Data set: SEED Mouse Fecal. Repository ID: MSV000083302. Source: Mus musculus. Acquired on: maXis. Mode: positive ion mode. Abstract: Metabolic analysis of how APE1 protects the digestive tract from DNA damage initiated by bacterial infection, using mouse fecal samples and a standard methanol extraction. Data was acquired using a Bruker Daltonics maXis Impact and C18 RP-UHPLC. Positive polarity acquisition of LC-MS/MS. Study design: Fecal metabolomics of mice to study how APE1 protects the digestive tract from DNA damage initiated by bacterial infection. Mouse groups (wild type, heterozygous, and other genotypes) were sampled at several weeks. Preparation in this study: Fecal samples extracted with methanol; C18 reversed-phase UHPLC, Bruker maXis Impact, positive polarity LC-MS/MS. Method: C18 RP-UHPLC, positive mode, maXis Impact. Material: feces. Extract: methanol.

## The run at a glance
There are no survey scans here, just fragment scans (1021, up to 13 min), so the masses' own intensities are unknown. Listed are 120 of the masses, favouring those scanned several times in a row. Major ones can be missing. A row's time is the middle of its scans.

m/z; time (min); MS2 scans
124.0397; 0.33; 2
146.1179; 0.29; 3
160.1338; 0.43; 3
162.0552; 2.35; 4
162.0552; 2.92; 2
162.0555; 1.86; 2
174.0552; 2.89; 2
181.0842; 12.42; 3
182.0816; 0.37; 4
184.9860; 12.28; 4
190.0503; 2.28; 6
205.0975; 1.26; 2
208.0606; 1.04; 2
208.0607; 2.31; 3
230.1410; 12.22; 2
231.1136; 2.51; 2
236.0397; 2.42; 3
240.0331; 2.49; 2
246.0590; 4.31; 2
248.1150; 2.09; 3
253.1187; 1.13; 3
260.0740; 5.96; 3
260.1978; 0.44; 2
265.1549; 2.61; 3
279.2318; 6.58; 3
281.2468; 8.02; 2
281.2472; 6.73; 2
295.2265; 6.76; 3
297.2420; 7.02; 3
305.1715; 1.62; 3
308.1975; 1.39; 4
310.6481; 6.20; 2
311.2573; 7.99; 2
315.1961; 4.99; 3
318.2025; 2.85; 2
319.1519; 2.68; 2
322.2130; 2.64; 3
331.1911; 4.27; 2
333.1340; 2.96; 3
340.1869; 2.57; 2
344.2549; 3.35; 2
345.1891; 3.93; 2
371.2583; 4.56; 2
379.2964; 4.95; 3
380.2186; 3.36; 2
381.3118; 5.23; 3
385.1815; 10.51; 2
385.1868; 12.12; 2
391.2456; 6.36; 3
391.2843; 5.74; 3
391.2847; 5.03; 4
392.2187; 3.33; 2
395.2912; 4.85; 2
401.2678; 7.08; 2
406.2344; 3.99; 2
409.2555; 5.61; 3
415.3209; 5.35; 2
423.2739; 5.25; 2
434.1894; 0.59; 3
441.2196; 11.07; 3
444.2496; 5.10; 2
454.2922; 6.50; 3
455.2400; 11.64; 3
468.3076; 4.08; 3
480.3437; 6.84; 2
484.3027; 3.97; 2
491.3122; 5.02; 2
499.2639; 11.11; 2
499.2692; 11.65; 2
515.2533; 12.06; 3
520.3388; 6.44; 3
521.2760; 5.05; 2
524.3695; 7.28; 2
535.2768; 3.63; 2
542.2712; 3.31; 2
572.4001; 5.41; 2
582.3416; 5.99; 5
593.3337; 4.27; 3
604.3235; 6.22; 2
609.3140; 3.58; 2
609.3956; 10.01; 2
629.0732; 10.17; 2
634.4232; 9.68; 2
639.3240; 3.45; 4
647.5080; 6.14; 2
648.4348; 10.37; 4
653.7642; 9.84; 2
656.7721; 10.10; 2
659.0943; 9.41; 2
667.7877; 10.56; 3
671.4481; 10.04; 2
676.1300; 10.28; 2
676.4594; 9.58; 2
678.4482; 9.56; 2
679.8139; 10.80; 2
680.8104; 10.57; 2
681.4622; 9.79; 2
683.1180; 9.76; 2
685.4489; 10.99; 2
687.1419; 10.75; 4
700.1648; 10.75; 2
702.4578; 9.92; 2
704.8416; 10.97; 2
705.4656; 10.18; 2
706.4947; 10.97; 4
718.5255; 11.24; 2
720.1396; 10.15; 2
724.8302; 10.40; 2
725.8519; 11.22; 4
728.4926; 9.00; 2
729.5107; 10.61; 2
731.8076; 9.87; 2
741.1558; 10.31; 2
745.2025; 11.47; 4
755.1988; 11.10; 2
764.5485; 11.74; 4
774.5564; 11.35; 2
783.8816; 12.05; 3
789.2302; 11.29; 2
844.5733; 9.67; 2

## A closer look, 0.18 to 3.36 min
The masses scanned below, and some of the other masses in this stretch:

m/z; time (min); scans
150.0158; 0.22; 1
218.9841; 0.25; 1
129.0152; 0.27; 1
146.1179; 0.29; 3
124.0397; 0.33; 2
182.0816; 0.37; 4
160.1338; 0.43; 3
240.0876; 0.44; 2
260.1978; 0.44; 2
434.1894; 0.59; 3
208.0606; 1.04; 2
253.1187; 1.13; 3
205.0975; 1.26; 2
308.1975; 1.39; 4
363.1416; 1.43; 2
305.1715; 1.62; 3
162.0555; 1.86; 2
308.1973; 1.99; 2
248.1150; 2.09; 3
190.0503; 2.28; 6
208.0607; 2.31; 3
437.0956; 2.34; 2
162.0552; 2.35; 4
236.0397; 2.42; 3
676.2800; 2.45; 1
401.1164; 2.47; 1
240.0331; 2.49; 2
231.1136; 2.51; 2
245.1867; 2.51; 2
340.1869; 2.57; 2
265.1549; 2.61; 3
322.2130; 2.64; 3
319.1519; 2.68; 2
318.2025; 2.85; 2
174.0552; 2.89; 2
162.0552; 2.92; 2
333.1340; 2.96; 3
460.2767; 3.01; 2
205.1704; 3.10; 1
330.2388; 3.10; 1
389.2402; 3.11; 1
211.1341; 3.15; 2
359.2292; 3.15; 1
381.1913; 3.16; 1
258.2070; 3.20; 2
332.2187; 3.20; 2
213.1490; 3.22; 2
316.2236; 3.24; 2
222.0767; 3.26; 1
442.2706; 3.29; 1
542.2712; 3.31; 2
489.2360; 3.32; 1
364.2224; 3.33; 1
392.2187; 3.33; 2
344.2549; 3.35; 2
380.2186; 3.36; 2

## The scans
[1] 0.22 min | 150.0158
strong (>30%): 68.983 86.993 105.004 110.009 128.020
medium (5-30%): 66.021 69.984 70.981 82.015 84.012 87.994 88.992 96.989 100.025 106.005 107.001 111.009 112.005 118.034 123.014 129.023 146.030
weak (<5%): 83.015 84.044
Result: Likely magnesium adduct ion: MgC4H7O3Na+. Estimated probability 0.57.

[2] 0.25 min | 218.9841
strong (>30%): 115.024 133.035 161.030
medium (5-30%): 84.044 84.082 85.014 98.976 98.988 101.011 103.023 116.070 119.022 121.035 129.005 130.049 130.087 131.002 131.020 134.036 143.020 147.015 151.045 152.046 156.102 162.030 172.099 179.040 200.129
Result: Formula: undetermined. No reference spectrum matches.

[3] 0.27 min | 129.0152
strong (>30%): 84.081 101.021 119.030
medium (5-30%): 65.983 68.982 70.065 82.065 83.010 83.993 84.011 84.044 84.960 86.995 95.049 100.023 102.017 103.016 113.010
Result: Likely magnesium adduct ion: MgC2H5N2O3+. Estimated probability 0.72.

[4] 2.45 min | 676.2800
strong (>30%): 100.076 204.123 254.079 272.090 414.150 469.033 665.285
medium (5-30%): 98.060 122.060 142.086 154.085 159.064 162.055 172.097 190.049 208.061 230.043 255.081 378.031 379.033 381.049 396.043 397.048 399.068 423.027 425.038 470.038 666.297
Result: Formula: undetermined. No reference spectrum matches.

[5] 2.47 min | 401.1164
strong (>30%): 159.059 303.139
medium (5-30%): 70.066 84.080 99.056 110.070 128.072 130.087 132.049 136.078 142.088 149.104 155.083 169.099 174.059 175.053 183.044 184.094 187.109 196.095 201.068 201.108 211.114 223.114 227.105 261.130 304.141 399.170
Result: Tentatively S-acetylphosphopantotheine, CC(=O)SCCNC(=O)CCNC(=O)C(O)C(C)(C)COP(=O)(O)O (C13H25N2O8PS, [M+H]+). Estimated probability 0.67.
Fragment ions: 303.139 = C13H23N2O4S+ (H3PO4 lost); 187.109 = C8H15N2O3+; 174.059 = C7H12NO2S+; 169.099 = C6H18O3P+; 159.059 = C6H11N2OS+; 142.088 = C7H12NO2+; 132.049 = C5H10NOS+; 130.087 = C6H12NO2+; 128.072 = C6H10NO2+; 99.056 = C4H7N2O+; 84.080 = C5H10N+; 70.066 = C4H8N+
Chance of each structure for C13H25N2O8PS [M+H]+: 0.67 S-acetylphosphopantotheine, CC(=O)SCCNC(=O)CCNC(=O)C(O)C(C)(C)COP(=O)(O)O; 0.33 none of these

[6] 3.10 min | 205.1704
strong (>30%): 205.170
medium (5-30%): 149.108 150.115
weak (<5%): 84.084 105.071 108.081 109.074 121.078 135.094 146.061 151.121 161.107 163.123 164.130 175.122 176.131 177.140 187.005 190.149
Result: Ion formula C13H21N2+; adduct and structure open. This scan alone may not settle the call. Estimated probability 0.95.
Fragment ions: 205.170 = precursor; 177.140 = C11H17N2+ (C2H4 lost); 163.123 = C10H15N2+ (C3H6 lost); 161.107 = C10H13N2+ (C3H8 lost); 149.108 = C9H13N2+ (C4H8 lost); 108.081 = C7H10N+ (C6H11N lost); 105.071 = C8H9+

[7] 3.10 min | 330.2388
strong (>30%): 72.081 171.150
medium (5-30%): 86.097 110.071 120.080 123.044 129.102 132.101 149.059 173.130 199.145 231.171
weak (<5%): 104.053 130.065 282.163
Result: Likely formula C16H31N3O4 ([M+H]+, ion C16H32N3O4+). This scan alone may not settle the call. Estimated probability 0.83.
Fragment ions: 231.171 = C11H23N2O3+ (C5H9NO lost); 199.145 = C10H19N2O2+; 173.130 = C8H17N2O2+; 171.150 = C9H19N2O+; 149.059 = C9H9O2+; 132.101 = C6H14NO2+; 130.065 = C9H8N+; 129.102 = C6H13N2O+; 123.044 = C7H7O2+; 120.080 = C8H10N+; 110.071 = C5H8N3+; 86.097 = C5H12N+; 72.081 = C4H10N+

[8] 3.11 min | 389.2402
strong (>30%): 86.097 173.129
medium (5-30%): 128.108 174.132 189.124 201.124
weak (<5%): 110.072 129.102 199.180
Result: Best ion formula, uncertain: C17H33N4O6+. Estimated probability 0.69.
Fragment ions: 201.124 = C9H17N2O3+; 199.180 = C11H23N2O+; 189.124 = C8H17N2O3+; 173.129 = C8H17N2O2+; 129.102 = C6H13N2O+; 128.108 = C7H14NO+; 110.072 = C5H8N3+; 86.097 = C5H12N+

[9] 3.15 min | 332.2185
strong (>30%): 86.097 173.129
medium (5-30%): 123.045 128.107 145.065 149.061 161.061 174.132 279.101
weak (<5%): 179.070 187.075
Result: Tentatively Ser-Ile-Ile, CCC(C)C(NC(=O)C(NC(=O)C(N)CO)C(C)CC)C(=O)O or a related isomer (C15H29N3O5, [M+H]+). Estimated probability 0.51. Likely class: Carboxylic acids and derivatives.
Fragment ions: 179.070 = C10H11O3+; 173.129 = C8H17N2O2+; 161.061 = C10H9O2+; 149.061 = C9H9O2+; 145.065 = C10H9O+; 128.107 = C7H14NO+; 123.045 = C7H7O2+; 86.097 = C5H12N+
Chance of each structure for C15H29N3O5 [M+H]+: 0.08 Ser-Ile-Ile, CCC(C)C(NC(=O)C(NC(=O)C(N)CO)C(C)CC)C(=O)O; 0.04 Ser-Leu-Leu, CC(C)CC(NC(=O)C(CC(C)C)NC(=O)C(N)CO)C(=O)O; 0.03 Ser-Ile-Leu, CCC(C)C(NC(=O)C(N)CO)C(=O)NC(CC(C)C)C(=O)O; 0.85 none of these

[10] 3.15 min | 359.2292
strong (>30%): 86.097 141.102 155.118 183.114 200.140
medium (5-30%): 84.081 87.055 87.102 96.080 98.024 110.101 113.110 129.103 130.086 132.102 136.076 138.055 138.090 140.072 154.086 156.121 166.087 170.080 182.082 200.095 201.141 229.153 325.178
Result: Likely formula C16H30N4O5 ([M+H]+, ion C16H31N4O5+). Estimated probability 0.95. Likely class: Polypeptides.
Fragment ions: 229.153 = C11H21N2O3+; 200.140 = C9H18N3O2+; 183.114 = C9H15N2O2+; 182.082 = C9H12NO3+; 166.087 = C9H12NO2+; 155.118 = C8H15N2O+; 154.086 = C8H12NO2+; 141.102 = C7H13N2O+; 140.072 = C7H10NO2+; 138.055 = C7H8NO2+; 136.076 = C8H10NO+; 132.102 = C6H14NO2+; 130.086 = C6H12NO2+; 129.103 = C6H13N2O+; 98.024 = C4H4NO2+; 96.080 = C6H10N+; 87.055 = C3H7N2O+; 86.097 = C5H12N+; 84.081 = C5H10N+

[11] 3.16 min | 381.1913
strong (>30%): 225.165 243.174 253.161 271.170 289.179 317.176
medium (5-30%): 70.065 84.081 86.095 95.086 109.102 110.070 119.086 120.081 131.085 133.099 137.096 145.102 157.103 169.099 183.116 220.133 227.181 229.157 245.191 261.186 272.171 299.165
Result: Mass differences fit CH2O2 + H2O to 317.176. Fragments with one fitting formula: 157.103 C12H13+, 145.102 C11H13+, 120.081 C8H10N+, 119.086 C9H11+, 109.102 C8H13+, 95.086 C7H11+, 84.081 C5H10N+, 70.065 C4H8N+. Often a marker: 120.081 (phenylalanine immonium), 84.081 (lysine or pipecolate immonium); isomers are possible. Ranked ion formulas (unconfirmed): C21H25N4O3+ 0.15. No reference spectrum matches.

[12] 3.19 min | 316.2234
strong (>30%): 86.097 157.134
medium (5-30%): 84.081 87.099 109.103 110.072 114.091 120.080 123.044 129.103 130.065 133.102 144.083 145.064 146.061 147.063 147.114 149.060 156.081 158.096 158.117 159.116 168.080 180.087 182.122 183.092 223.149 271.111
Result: Best ion formula, uncertain: C15H30N3O4+. This scan alone may not settle the call. Estimated probability 0.80.
Fragment ions: 168.080 = C12H10N+; 159.116 = C12H15+; 158.117 = C8H16NO2+; 158.096 = C11H12N+; 157.134 = C8H17N2O+; 156.081 = C11H10N+; 149.060 = C9H9O2+; 147.114 = C6H15N2O2+; 146.061 = C9H8NO+; 145.064 = C10H9O+; 133.102 = C10H13+; 130.065 = C9H8N+; 129.103 = C6H13N2O+; 123.044 = C7H7O2+; 120.080 = C8H10N+; 114.091 = C6H12NO+; 110.072 = C5H8N3+; 109.103 = C8H13+; 86.097 = C5H12N+; 84.081 = C5H10N+

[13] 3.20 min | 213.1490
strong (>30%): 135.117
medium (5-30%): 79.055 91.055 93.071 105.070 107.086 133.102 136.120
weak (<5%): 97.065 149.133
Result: Ion formula C12H21O3+; adduct and structure open. This scan alone may not settle the call. Estimated probability 0.98.
Fragment ions: 149.133 = C11H17+ (CH2O2 + H2O lost); 135.117 = C10H15+ (C2H6O3 lost); 133.102 = C10H13+; 107.086 = C8H11+; 105.070 = C8H9+; 97.065 = C6H9O+; 93.071 = C7H9+; 91.055 = C7H7+; 79.055 = C6H7+
Chance of each structure for C12H20O3 [M+H]+: 0.17 Dihydrojasmonic Acid, CCCCCC1C(=O)CCC1CC(=O)O; 0.83 none of these

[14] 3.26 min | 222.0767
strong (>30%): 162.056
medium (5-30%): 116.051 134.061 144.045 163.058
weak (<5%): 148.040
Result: Likely formula C11H11NO4 ([M+H]+, ion C11H12NO4+). This scan alone may not settle the call. Estimated probability 0.85.
Fragment ions: 162.056 = C9H8NO2+ (C2H4O2 lost); 148.040 = C8H6NO2+ (C3H6O2 lost); 144.045 = C9H6NO+ (C2H6O3 lost); 134.061 = C8H8NO+ (C3H4O3 lost); 116.051 = C8H6N+
Chance of each structure for C11H11NO4 [M+H]+: 0.09 Methyl 5-hydroxyoxindole-3-acetate, COC(=O)CC1C(=O)Nc2ccc(O)cc21; 0.04 3,5-dihydroxy-3-(2-oxopropyl)-1H-indol-2-one, CC(=O)CC1(O)C(=O)Nc2ccc(O)cc21; 0.87 none of these

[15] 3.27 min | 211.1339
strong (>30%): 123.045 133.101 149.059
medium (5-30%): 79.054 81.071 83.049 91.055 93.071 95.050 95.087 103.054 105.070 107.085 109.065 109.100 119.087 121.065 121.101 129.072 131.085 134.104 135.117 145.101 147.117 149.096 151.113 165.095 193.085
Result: Likely formula C12H18O3 ([M+H]+, ion C12H19O3+). Estimated probability 0.88.
Fragment ions: 151.113 = C10H15O+ (C2H4O2 lost); 149.096 = C10H13O+ (C2H6O2 lost); 149.059 = C9H9O2+; 147.117 = C11H15+ (CH2O2 + H2O lost); 145.101 = C11H13+; 135.117 = C10H15+ (C2H4O3 lost); 133.101 = C10H13+ (C2H6O3 lost); 131.085 = C10H11+; 123.045 = C7H7O2+ (C5H12O lost); 121.101 = C9H13+ (C3H6O3 lost); 121.065 = C8H9O+ (C4H10O2 lost); 109.100 = C8H13+; 109.065 = C7H9O+; 107.085 = C8H11+; 105.070 = C8H9+; 103.054 = C8H7+; 95.087 = C7H11+; 95.050 = C6H7O+; 93.071 = C7H9+; 91.055 = C7H7+; 83.049 = C5H7O+; 81.071 = C6H9+; 79.054 = C6H7+

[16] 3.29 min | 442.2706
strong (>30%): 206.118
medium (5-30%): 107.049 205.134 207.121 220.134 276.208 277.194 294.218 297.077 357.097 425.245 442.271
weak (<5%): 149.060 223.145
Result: Likely formula C25H35N3O4 ([M+H]+, ion C25H36N3O4+). Estimated probability 0.85. Likely class: Phenols.
Fragment ions: 442.271 = precursor; 425.245 = C25H33N2O4+ (NH3 lost); 294.218 = C16H28N3O2+; 276.208 = C16H26N3O+; 223.145 = C12H19N2O2+; 220.134 = C13H18NO2+; 206.118 = C12H16NO2+; 205.134 = C12H17N2O+; 149.060 = C9H9O2+; 107.049 = C7H7O+
Chance of each structure for C25H35N3O4 [M+H]+: 0.11 NCCCCN(CCCNC(=O)CCc1ccc(O)cc1)C(=O)CCc1ccc(O)cc1 (in silico); 0.05 O=C(CCc1ccc(O)cc1)NCCCCNCCCNC(=O)CCc1ccc(O)cc1 (in silico); 0.84 none of these

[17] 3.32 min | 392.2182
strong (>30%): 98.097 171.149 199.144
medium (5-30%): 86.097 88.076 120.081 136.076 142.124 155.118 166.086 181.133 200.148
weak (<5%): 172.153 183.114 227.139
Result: Best ion formula, uncertain: C20H30N3O5+. Estimated probability 0.62.
Fragment ions: 227.139 = C11H19N2O3+; 199.144 = C10H19N2O2+; 183.114 = C9H15N2O2+; 181.133 = C10H17N2O+; 171.149 = C9H19N2O+; 166.086 = C9H12NO2+; 155.118 = C8H15N2O+; 142.124 = C8H16NO+; 136.076 = C8H10NO+; 120.081 = C8H10N+; 98.097 = C6H12N+; 88.076 = C4H10NO+; 86.097 = C5H12N+

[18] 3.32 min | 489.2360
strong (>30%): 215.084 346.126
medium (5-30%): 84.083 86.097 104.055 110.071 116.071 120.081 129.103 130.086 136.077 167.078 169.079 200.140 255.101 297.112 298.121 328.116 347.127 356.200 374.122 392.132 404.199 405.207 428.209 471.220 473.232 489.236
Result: Fragments with one fitting formula: 120.081 C8H10N+, 116.071 C5H10NO2+, 86.097 C5H12N+. Often a marker: 86.097 (leucine or isoleucine immonium); isomers are possible. Formula: undetermined. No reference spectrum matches.

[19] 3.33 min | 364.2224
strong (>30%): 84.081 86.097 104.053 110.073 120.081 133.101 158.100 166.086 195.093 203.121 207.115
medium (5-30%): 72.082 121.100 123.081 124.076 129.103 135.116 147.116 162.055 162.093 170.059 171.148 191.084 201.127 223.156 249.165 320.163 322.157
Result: Likely formula C17H31N3O4 ([M+Na]+, ion C17H31N3NaO4+). This ion alone may not settle the call. Estimated probability 0.72.
Fragment ions: 201.127 = C14H17O+; 195.093 = C13H11N2+; 170.059 = C11H8NO+; 166.086 = C9H12NO2+; 162.093 = C10H12NO+; 162.055 = C9H8NO2+; 133.101 = C10H13+; 129.103 = C6H13N2O+; 124.076 = C7H10NO+; 123.081 = C8H11O+; 120.081 = C8H10N+; 86.097 = C5H12N+; 84.081 = C5H10N+; 72.082 = C4H10N+

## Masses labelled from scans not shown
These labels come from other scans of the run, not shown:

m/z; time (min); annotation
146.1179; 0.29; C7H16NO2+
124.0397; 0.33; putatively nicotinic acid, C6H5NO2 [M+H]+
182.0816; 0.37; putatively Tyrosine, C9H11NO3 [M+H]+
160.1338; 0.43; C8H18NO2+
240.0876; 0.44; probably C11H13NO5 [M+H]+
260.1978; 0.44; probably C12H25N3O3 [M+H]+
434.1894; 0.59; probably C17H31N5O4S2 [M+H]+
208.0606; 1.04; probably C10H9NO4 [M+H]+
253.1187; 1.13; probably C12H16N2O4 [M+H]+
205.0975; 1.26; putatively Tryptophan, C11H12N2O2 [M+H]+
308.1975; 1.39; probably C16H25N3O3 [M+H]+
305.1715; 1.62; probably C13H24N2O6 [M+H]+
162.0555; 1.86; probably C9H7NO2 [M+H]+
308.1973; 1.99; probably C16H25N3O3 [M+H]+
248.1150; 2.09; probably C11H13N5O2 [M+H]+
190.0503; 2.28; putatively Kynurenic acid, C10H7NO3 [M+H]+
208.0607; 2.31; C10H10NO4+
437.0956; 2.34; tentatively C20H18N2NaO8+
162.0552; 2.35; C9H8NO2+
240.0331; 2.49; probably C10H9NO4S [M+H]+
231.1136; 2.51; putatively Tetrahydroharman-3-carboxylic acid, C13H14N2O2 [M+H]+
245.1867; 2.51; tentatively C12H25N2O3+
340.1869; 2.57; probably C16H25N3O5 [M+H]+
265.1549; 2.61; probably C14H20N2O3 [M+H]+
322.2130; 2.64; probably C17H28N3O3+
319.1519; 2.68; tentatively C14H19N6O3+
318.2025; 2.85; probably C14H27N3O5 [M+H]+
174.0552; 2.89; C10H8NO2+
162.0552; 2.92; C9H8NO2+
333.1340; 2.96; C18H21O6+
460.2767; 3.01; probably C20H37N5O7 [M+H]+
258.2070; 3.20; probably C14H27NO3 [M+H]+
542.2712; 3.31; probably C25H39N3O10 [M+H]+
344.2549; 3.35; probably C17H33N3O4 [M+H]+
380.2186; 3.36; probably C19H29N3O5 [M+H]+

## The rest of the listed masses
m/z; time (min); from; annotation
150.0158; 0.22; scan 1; probably a magnesium adduct ion
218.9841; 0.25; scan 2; no label
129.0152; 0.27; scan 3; probably a magnesium adduct ion
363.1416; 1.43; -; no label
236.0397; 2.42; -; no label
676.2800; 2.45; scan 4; no label
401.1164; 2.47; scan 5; tentatively S-acetylphosphopantotheine, C13H25N2O8PS [M+H]+
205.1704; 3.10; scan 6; probably C13H21N2+
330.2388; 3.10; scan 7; probably C16H31N3O4 [M+H]+
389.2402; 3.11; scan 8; tentatively C17H33N4O6+
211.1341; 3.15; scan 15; probably C12H18O3 [M+H]+
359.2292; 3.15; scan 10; probably C16H30N4O5 [M+H]+
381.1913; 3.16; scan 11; no label
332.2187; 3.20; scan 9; tentatively Ser-Ile-Ile or an isomer, C15H29N3O5 [M+H]+
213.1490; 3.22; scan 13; probably C12H21O3+
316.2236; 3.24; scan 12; tentatively C15H30N3O4+
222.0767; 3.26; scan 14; probably C11H11NO4 [M+H]+
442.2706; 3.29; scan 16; probably C25H35N3O4 [M+H]+
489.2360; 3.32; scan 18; no label
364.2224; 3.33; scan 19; probably C17H31N3O4 [M+Na]+
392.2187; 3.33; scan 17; tentatively C20H30N3O5+